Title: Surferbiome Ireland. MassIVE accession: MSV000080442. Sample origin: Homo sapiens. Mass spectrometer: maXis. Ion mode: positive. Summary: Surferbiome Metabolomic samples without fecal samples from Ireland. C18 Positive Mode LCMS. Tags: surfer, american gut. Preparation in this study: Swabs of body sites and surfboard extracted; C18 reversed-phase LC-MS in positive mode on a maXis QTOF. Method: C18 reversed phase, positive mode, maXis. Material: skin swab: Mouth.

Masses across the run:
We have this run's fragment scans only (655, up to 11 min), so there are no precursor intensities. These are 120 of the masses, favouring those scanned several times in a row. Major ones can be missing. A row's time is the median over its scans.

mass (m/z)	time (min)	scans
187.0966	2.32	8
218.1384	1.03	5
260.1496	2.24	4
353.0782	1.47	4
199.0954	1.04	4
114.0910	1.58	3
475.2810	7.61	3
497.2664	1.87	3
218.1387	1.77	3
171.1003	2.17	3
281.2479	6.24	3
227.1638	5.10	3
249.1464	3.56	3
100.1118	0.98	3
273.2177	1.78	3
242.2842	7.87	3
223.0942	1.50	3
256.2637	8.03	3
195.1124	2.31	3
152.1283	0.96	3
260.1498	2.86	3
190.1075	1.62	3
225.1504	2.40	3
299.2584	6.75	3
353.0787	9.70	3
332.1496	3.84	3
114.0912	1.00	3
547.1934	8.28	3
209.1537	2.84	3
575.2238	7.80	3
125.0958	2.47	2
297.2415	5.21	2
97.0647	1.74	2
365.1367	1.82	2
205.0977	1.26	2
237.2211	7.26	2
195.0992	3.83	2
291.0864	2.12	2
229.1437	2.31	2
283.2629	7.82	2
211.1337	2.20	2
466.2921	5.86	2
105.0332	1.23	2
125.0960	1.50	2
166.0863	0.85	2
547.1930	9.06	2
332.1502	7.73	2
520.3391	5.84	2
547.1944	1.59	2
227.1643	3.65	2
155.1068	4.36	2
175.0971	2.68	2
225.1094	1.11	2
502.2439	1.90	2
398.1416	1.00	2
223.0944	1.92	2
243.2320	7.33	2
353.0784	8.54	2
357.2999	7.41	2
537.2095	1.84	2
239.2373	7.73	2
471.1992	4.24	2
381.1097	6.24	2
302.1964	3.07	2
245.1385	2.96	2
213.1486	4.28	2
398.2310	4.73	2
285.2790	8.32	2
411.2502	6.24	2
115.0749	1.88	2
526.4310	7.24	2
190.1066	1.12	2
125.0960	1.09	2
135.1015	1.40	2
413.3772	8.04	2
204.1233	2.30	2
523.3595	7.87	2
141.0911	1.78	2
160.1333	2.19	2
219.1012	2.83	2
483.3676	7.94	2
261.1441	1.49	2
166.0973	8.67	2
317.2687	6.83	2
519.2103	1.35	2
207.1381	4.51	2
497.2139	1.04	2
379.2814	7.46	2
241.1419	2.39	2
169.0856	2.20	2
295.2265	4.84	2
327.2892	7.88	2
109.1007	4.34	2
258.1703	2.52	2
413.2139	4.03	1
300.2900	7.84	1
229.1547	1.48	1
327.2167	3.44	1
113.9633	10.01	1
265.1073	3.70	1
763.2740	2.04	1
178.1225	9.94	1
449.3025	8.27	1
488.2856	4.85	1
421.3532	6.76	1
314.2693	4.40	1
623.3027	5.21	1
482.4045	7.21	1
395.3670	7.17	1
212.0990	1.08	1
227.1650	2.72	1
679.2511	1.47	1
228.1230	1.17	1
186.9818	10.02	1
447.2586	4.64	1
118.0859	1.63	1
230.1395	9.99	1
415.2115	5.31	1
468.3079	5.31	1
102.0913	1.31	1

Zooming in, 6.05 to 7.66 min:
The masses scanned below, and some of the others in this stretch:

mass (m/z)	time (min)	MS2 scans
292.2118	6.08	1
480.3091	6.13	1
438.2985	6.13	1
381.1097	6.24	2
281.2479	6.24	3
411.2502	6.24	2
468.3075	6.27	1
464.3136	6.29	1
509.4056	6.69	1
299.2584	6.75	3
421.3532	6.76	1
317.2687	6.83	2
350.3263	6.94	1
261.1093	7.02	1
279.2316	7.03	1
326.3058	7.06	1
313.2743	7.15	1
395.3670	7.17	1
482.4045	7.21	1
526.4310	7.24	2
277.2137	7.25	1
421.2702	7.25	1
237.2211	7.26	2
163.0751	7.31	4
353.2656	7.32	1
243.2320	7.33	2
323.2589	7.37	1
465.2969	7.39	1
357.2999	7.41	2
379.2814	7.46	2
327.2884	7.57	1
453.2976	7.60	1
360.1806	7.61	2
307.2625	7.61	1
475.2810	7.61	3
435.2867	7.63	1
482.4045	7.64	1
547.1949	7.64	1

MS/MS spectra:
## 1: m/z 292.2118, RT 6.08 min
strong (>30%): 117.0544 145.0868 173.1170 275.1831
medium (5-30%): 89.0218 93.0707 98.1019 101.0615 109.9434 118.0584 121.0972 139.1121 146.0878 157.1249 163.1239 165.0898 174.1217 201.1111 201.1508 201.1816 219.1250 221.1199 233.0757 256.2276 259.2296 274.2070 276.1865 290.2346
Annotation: Tentative composition C14H30NO5+.
Peak assignments: 201.1508 = C14H19N+• | 173.1170 = C9H17O3+ | 145.0868 = C7H13O3+ | 139.1121 = C9H15O+ | 117.0544 = C5H9O3+ | 93.0707 = C7H9+

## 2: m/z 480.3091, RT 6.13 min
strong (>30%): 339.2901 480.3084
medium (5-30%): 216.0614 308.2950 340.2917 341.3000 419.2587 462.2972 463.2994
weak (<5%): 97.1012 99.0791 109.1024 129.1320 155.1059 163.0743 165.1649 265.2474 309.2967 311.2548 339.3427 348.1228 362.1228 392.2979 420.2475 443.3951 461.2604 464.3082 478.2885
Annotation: Fragments are those of a lysophosphatidylethanolamine. Mass fits LPE 18:1, C23H46NO7P, as [M+H]+.
Peak assignments: 480.3084 = C23H47NO7P+ precursor | 462.2972 = C23H45NO6P+ | 339.2901 = C21H39O3+ | 308.2950 = C20H38NO+

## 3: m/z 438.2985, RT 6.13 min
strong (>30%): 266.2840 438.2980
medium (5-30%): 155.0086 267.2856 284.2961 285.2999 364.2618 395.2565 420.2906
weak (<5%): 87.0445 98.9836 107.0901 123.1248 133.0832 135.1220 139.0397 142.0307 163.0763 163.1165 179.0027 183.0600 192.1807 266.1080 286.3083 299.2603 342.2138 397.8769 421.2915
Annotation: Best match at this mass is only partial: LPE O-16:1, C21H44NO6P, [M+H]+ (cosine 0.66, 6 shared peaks). Formula candidates: C28H40NO3+, score 0.69; C23H40N3O5+, score 0.09. The first would be C28H39NO3 as [M+H]+. Assuming C28H40NO3+: fragments: 420.2906 C28H38NO2+, 395.2565 C26H35O3+, 364.2618 C25H34NO+, 163.0763 C10H11O2+, 139.0397 C7H7O3+, 87.0445 C4H7O2+.

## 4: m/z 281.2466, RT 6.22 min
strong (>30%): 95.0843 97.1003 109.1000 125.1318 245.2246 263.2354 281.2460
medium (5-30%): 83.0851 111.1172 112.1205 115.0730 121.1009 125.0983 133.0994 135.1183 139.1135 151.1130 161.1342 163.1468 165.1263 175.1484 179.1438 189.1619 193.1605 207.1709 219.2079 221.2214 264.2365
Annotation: Composition C18H33O2+; not identified further. This scan alone may not settle the call.

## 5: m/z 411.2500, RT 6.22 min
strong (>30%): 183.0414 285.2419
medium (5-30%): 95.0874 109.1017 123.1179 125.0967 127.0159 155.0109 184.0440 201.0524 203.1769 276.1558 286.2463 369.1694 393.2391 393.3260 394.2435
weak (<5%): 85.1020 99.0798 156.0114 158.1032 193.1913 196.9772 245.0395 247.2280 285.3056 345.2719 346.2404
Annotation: Tentatively the lipid LPA 16:0 (C19H39O7P, [M+H]+).
Peak assignments: 393.2391 = C19H38O6P+ | 285.2419 = C17H33O3+ | 247.2280 = C14H31O3+ | 201.0524 = C5H14O6P+ | 183.0414 = C5H12O5P+ | 155.0109 = C3H8O5P+ | 127.0159 = C2H8O4P+ | 125.0967 = C8H13O+ | 109.1017 = C8H13+ | 99.0798 = C6H11O+ | 85.1020 = C6H13+

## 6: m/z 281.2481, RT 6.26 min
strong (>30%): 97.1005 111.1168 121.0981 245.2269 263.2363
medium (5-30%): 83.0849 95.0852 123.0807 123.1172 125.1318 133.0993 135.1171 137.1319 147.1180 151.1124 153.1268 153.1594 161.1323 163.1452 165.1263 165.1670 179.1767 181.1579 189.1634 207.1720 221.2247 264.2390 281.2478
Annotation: Composition C18H33O2+; not identified further.
Peak assignments: 281.2478 = C18H33O2+ precursor | 263.2363 = C18H31O+ | 245.2269 = C18H29+ | 181.1579 = C12H21O+ | 153.1268 = C10H17O+ | 151.1124 = C10H15O+ | 137.1319 = C10H17+ | 135.1171 = C10H15+ | 125.1318 = C9H17+ | 123.1172 = C9H15+ | 123.0807 = C8H11O+ | 111.1168 = C8H15+ | 97.1005 = C7H13+ | 95.0852 = C7H11+ | 83.0849 = C6H11+

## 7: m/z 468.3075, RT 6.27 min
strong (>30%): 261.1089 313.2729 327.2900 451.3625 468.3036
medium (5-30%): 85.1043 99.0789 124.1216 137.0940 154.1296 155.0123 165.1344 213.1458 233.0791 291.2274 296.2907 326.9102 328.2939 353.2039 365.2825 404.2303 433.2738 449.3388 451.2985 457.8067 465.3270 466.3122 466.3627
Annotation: LPE 17:0, C22H46NO7P, [M+H]+; lysophosphatidylethanolamine by its class-specific fragments.
Peak assignments: 468.3036 = C22H47NO7P+ precursor | 433.2738 = C22H42O6P+ | 365.2825 = C19H42O4P+ | 327.2900 = C20H39O3+ | 313.2729 = C19H37O3+ | 261.1089 = C8H22O7P+ | 233.0791 = C6H18O7P+

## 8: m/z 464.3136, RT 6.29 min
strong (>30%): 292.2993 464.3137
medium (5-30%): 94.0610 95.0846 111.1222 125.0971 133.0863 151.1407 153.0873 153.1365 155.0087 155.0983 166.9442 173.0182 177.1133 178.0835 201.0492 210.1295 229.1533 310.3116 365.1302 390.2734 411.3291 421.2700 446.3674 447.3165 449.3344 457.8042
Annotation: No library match. Formula candidates: C25H42N3O5+, score 0.38. Small ions: 133.0863 C6H13O3+, 125.0971 C8H13O+.

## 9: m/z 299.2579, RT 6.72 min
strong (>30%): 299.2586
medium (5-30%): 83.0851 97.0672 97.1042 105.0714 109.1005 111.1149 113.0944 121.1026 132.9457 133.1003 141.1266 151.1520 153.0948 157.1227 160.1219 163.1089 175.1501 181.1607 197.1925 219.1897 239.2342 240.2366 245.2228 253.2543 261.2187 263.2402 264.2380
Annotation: Tentative composition C18H35O3+.

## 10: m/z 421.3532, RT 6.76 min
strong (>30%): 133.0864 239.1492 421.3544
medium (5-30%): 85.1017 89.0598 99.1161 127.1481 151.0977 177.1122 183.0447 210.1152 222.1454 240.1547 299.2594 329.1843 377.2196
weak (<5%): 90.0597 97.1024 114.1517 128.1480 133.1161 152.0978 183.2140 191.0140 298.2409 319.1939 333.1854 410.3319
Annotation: C23H49O6+; most likely C23H48O6 as [M+H]+. No structure assigned.
Peak assignments: 421.3544 = C23H49O6+ precursor | 239.1492 = C10H23O6+ | 127.1481 = C9H19+ | 99.1161 = C7H15+ | 85.1017 = C6H13+
Ranked candidates for C23H48O6 [M+H]+: 2-[2-[2-[2-(2-tridecoxyethoxy)ethoxy]ethoxy]ethoxy]ethanol, CCCCCCCCCCCCCOCCOCCOCCOCCOCCO: 46% | CC(C)CC(C)CC(C)CC(C)COCCOCCOCCOCCOCCO: 4% | CC(C)CC(C)CCCC(C)CCOCCOCCOCCOCCOCCO: 3% | something else: 47%

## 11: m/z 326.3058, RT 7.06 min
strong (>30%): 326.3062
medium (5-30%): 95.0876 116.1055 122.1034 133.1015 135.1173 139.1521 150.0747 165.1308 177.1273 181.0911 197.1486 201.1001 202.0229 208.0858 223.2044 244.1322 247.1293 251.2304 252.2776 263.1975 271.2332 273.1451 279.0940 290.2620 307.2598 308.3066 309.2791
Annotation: Tentative composition C20H40NO2+.

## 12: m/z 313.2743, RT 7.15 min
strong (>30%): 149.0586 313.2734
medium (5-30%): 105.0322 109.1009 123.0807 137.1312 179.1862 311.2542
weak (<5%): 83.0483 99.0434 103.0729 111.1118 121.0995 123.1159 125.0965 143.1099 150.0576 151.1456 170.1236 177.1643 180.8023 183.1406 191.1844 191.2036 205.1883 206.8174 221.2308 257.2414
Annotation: Tentative composition C19H37O3+. Another ion of the same compound would help confirm this.

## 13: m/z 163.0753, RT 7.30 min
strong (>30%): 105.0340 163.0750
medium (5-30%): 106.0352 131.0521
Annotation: Composition C10H11O2+; not identified further. Possibly formed in the source.
Peak assignments: 163.0750 = C10H11O2+ precursor | 105.0340 = C7H5O+

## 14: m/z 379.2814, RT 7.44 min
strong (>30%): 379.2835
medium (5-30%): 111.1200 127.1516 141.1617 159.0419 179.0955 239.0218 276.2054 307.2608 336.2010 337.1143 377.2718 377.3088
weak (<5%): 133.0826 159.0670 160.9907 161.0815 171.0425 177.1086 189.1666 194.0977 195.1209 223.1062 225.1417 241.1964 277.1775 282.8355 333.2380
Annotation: Composition C21H40NaO4+; not identified further. Another ion of the same compound would help confirm this.

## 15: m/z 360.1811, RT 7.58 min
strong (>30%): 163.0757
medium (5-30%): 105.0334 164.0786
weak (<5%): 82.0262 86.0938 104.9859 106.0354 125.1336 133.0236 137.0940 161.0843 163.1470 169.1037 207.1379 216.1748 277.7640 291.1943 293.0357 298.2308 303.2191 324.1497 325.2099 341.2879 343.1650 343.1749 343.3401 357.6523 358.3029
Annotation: Composition C20H26NO5+; not identified further. This scan alone may not settle the call.
Peak assignments: 163.0757 = C10H11O2+ | 105.0334 = C7H5O+

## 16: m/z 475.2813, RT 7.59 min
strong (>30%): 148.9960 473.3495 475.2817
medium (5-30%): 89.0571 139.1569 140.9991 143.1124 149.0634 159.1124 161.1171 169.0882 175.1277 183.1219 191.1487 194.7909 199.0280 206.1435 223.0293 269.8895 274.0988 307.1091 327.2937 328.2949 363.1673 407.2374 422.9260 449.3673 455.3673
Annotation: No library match. Formula: undetermined.

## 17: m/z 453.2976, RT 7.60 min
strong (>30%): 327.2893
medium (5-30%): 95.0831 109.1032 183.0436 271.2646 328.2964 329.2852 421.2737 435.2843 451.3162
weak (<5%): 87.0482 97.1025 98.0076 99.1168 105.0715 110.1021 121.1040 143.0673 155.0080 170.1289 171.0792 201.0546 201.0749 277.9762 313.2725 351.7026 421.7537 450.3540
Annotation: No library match. Formula candidates: C24H41N2O6+, score 0.52; C27H42NaO4+, score 0.13. The first would be C24H40N2O6 as [M+H]+. Assuming C24H41N2O6+: fragments: 435.2843 C24H39N2O5+, 329.2852 C23H37O+, 327.2893 C20H39O3+, 313.2725 C19H37O3+, 271.2646 C17H35O2+, 201.0749 C9H13O5+, 201.0546 C12H9O3+, 183.0436 C12H7O2+, 155.0080 C5H3N2O4+, 99.1168 C7H15+.

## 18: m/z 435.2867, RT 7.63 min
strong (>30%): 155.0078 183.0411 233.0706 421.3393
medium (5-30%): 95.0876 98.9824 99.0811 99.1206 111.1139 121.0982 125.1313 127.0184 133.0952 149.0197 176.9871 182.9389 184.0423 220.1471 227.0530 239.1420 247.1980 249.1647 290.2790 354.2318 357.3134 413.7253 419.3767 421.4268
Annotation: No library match. Formula: undetermined. Small ions: 99.0811 C6H11O+.

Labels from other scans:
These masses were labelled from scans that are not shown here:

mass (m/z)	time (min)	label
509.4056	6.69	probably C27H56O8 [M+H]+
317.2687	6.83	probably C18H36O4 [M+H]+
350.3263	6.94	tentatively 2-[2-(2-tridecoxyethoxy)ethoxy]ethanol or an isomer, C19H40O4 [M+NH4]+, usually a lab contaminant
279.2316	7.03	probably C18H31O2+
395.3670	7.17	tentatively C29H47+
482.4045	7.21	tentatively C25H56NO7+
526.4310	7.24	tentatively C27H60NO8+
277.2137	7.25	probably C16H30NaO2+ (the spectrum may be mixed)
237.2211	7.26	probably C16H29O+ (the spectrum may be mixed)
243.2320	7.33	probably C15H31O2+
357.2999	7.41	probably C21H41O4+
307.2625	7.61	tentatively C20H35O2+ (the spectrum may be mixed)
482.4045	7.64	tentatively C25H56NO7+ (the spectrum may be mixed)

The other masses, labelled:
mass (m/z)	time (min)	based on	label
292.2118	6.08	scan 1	tentatively C14H30NO5+
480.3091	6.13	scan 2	LPE 18:1, C23H46NO7P [M+H]+
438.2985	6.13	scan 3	unlabelled
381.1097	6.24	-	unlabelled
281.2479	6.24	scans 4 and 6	probably C18H33O2+
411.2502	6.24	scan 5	tentatively LPA 16:0, C19H39O7P [M+H]+
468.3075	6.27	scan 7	LPE 17:0, C22H46NO7P [M+H]+
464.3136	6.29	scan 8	unlabelled
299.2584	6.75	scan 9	tentatively C18H35O3+
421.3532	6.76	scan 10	probably C23H48O6 [M+H]+
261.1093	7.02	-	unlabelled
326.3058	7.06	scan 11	tentatively C20H40NO2+
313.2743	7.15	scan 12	tentatively C19H37O3+
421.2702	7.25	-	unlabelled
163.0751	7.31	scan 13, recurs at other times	C10H11O2+ (perhaps background, or a peak's tail)
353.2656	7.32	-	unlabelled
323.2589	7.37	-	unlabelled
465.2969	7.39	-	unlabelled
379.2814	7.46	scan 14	probably C21H40NaO4+
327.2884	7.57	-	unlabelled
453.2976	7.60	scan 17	unlabelled
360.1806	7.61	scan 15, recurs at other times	probably C20H26NO5+ (perhaps background, or a peak's tail)
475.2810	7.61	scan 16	unlabelled
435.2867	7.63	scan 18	unlabelled
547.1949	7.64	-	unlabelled